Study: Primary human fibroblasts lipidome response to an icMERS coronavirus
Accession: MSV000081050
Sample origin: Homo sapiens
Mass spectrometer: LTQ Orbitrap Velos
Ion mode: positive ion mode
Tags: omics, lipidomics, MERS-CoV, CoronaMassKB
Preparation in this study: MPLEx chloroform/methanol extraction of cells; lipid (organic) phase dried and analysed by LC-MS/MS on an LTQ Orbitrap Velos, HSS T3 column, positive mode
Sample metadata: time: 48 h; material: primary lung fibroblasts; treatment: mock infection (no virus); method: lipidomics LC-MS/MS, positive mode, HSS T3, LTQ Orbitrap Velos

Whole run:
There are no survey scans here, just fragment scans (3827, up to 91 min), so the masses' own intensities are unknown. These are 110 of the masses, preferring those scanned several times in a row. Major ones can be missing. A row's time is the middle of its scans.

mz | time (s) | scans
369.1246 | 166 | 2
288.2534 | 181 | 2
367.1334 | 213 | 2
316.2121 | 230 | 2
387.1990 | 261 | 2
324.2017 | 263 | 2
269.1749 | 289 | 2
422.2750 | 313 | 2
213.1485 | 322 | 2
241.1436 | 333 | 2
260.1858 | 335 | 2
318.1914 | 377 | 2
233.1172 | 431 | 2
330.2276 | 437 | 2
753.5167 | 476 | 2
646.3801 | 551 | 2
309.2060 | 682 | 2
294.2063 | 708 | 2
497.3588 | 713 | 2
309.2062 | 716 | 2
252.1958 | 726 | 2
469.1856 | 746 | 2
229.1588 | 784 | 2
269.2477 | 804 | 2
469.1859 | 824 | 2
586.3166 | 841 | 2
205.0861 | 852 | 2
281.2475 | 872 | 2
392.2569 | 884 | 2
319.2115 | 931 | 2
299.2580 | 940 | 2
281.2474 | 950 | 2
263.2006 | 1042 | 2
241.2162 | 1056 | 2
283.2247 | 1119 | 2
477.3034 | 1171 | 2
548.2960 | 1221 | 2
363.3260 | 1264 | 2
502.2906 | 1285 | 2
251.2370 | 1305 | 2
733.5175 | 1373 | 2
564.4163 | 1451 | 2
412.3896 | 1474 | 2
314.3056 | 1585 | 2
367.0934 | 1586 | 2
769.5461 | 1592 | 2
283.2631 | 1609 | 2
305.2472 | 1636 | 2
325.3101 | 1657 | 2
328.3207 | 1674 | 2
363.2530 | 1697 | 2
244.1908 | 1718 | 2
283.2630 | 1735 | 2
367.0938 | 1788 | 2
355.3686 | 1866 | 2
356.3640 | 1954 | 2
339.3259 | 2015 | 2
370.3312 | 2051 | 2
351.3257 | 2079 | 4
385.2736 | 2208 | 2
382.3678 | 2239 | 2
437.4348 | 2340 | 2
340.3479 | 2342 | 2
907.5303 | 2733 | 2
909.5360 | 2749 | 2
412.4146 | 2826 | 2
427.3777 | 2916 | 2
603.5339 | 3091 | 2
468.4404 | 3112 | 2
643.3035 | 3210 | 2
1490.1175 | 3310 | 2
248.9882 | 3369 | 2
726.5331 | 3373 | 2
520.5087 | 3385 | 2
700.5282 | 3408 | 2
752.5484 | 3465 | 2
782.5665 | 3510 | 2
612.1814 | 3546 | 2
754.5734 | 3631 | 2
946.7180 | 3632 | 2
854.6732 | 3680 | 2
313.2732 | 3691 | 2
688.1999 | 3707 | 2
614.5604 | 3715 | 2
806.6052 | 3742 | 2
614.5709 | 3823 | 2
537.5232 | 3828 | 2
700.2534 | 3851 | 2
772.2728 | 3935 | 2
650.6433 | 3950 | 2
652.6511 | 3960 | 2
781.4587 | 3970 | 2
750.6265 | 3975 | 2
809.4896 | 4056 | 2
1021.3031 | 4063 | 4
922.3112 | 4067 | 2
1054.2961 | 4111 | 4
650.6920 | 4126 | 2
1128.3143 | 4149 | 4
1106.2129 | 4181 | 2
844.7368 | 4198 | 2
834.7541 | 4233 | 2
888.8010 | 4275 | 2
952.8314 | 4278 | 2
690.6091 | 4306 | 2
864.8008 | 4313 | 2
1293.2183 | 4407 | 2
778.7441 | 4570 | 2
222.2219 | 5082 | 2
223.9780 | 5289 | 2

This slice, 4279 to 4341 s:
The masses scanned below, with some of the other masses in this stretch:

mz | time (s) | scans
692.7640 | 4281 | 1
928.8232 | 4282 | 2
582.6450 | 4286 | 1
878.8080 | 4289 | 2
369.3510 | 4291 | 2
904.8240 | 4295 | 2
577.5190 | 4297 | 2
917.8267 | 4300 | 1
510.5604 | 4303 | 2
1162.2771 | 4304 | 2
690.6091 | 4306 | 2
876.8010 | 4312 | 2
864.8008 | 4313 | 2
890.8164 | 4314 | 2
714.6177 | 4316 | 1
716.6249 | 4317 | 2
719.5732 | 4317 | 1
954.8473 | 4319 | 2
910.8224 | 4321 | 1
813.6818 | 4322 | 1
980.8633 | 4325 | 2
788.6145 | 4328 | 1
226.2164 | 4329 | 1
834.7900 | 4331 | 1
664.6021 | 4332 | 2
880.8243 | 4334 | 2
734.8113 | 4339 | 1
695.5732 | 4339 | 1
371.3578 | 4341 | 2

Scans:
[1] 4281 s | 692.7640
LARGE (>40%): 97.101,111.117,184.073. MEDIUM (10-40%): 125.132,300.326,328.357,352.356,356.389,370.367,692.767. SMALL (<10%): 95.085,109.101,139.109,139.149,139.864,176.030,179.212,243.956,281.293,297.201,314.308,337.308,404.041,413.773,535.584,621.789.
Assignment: Fragments with one fitting formula: 139.149 C10H19+, 125.132 C9H17+, 111.117 C8H15+, 97.101 C7H13+, 95.085 C7H11+. Formula: undetermined. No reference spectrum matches.

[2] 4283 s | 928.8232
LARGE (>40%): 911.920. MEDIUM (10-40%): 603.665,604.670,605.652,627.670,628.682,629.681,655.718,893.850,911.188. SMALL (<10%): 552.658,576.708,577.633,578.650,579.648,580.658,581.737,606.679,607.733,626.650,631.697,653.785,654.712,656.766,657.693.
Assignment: Ion formula probably C59H108NO6+. The selected precursor is its M+2 isotope peak.

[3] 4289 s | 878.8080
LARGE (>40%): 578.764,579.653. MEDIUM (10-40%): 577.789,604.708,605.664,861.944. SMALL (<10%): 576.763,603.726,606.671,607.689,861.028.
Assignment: Ion formula probably C55H106NO6+. The selected precursor is its M+2 isotope peak.

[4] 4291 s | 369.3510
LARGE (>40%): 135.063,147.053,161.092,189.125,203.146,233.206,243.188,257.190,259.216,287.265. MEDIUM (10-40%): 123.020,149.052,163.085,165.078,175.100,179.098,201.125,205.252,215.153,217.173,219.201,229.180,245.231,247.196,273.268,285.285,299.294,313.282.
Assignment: Ion formula C27H45+; adduct and structure open. This scan alone may not settle the call. Some main peaks are unassigned, so the spectrum may be mixed.

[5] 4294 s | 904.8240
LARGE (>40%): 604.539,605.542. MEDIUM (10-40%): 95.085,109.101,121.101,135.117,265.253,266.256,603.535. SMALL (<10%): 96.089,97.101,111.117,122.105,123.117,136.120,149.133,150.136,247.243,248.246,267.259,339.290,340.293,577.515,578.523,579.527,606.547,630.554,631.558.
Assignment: Ion formula C57H108NO6+; adduct and structure open. The selected precursor is its M+2 isotope peak.

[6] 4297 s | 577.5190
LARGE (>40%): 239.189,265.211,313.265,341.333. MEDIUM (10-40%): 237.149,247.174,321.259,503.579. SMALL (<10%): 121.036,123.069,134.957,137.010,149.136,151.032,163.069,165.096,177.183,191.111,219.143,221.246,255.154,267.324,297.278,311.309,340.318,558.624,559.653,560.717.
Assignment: Ion formula probably C37H69O4+.

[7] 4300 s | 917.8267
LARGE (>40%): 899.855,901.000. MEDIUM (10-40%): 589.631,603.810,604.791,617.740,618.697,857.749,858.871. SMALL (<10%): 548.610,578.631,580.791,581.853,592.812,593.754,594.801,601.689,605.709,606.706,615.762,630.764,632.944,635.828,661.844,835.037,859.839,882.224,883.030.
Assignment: Ion formula probably C57H109N2O6+. This ion alone may not settle the call.

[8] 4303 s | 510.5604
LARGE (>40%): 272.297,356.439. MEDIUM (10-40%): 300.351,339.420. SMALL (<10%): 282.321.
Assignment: Ion formula probably C34H72NO+.

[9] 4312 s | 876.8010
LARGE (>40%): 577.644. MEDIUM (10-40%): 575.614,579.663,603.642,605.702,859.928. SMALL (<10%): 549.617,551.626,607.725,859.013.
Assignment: Ion formula probably C55H106NO6+.

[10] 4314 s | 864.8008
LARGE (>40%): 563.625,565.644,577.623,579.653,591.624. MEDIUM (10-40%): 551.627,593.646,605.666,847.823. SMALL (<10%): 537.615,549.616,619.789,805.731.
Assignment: Ion formula probably C54H106NO6+. This scan alone may not settle the call.

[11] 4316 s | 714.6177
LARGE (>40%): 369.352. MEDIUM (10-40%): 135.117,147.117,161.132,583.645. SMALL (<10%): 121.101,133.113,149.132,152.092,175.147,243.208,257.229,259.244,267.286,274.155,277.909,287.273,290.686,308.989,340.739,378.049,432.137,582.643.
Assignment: cholesteryl ester; CE 22:6; C49H76O2; [M+NH4]+.
Annotated peaks: 369.352 C27H45+; 287.273 C21H35+; 161.132 C12H17+; 149.132 C11H17+; 147.117 C11H15+; 135.117 C10H15+; 121.101 C9H13+

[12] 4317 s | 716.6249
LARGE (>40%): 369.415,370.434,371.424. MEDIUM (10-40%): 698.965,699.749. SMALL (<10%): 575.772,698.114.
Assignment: Ion formula probably C49H80NO2+. The selected precursor is its M+2 isotope peak.

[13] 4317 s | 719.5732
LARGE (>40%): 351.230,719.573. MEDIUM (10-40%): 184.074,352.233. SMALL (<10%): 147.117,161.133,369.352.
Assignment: Appears at about the same time as scan 11, and together they fit one molecule, C49H76O2, as [M+NH4]+ there and [M+Na]+ here. Likely the lipid CE 22:6 (C49H76O2, [M+Na]+). Confidence 0.78.
Annotated peaks: 719.573 C49H76NaO2+ precursor; 369.352 C27H45+; 351.230 C22H32NaO2+

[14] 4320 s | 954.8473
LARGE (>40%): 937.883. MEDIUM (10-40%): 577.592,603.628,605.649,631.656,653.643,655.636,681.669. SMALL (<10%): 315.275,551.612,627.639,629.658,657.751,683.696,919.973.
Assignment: Ion formula probably C61H112NO6+.

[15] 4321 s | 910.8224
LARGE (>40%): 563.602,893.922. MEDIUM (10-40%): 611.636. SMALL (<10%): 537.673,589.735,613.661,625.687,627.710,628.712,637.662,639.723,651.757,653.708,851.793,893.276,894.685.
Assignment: Ion formula probably C59H108NO5+.

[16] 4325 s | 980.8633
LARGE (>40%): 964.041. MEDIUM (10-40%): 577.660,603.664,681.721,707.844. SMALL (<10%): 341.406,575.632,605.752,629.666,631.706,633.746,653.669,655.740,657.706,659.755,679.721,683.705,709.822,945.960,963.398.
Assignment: Ion formula probably C63H114NO6+. Some main peaks are unassigned, so the spectrum may be mixed.

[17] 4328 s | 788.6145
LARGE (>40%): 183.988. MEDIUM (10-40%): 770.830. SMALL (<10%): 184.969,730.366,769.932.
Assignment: Ion formula probably C44H87NO8P+.

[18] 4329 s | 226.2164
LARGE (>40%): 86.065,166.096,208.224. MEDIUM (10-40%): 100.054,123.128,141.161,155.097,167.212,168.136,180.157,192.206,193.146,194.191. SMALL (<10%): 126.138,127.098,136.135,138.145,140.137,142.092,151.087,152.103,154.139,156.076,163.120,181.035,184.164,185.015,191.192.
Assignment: Ion formula probably C14H28NO+. This scan alone may not settle the call. Some main peaks are unassigned, so the spectrum may be mixed.

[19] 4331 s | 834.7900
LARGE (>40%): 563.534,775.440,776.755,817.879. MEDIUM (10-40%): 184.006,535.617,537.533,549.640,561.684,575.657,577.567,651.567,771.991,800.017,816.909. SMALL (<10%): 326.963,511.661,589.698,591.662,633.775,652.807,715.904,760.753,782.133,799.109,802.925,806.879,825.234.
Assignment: Ion formula probably C53H104NO5+.

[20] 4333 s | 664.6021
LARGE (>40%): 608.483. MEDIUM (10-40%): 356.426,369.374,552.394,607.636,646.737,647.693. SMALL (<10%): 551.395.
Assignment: Ion formula probably C45H78NO2+. This scan alone may not settle the call.

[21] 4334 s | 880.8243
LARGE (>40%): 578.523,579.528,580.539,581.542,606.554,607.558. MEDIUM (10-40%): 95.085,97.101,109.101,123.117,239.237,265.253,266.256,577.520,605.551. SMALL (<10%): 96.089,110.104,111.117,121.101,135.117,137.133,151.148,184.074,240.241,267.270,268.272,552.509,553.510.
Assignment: Fragments with one fitting formula: 137.133 C10H17+, 135.117 C10H15+, 123.117 C9H15+, 121.101 C9H13+, 111.117 C8H15+, 109.101 C8H13+, 97.101 C7H13+, 95.085 C7H11+. Formula: undetermined. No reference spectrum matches.

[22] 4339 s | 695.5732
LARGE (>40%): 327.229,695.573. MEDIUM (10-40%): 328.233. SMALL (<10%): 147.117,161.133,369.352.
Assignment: Likely the lipid CE 20:4 (C47H76O2, [M+Na]+). Confidence 0.80.
Annotated peaks: 695.573 C47H76NaO2+ precursor; 369.352 C27H45+; 327.229 C20H32NaO2+

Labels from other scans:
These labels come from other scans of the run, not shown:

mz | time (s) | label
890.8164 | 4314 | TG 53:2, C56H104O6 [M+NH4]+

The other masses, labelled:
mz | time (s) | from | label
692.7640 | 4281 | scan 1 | not assigned
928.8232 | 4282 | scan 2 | perhaps an isotope peak of C59H108NO6+
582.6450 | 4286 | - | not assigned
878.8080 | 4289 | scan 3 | perhaps an isotope peak of C55H106NO6+
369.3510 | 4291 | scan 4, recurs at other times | probably C27H45+ (the spectrum may be mixed) (perhaps background, or a peak's tail)
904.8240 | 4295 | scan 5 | perhaps an isotope peak of C57H108NO6+
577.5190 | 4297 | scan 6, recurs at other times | tentatively C37H69O4+ (perhaps background, or a peak's tail)
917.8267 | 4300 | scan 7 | tentatively C57H109N2O6+
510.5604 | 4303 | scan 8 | tentatively C34H72NO+
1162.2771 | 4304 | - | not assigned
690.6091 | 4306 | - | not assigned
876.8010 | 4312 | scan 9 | tentatively C55H106NO6+
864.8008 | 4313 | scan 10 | tentatively C54H106NO6+
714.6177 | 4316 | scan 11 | CE 22:6, C49H76O2 [M+NH4]+
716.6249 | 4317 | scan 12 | perhaps an isotope peak of C49H80NO2+
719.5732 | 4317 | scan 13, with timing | probably [M+Na]+ of the molecule that gives 714.6177 (CE 22:6)
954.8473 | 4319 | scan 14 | tentatively C61H112NO6+
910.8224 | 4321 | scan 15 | tentatively C59H108NO5+
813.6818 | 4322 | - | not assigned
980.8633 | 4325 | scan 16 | tentatively C63H114NO6+ (the spectrum may be mixed)
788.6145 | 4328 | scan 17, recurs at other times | tentatively C44H87NO8P+ (perhaps background, or a peak's tail)
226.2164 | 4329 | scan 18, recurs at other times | tentatively C14H28NO+ (the spectrum may be mixed) (perhaps background, or a peak's tail)
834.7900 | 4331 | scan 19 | tentatively C53H104NO5+
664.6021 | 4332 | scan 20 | tentatively C45H78NO2+
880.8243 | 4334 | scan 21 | not assigned
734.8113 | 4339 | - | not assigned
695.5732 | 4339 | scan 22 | likely CE 20:4, C47H76O2 [M+Na]+
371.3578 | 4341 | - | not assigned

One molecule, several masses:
- At 4316 s, 2 masses probably come from one molecule, CE 22:6 (C49H76O2): 714.6177 [M+NH4]+ and 719.5732 [M+Na]+.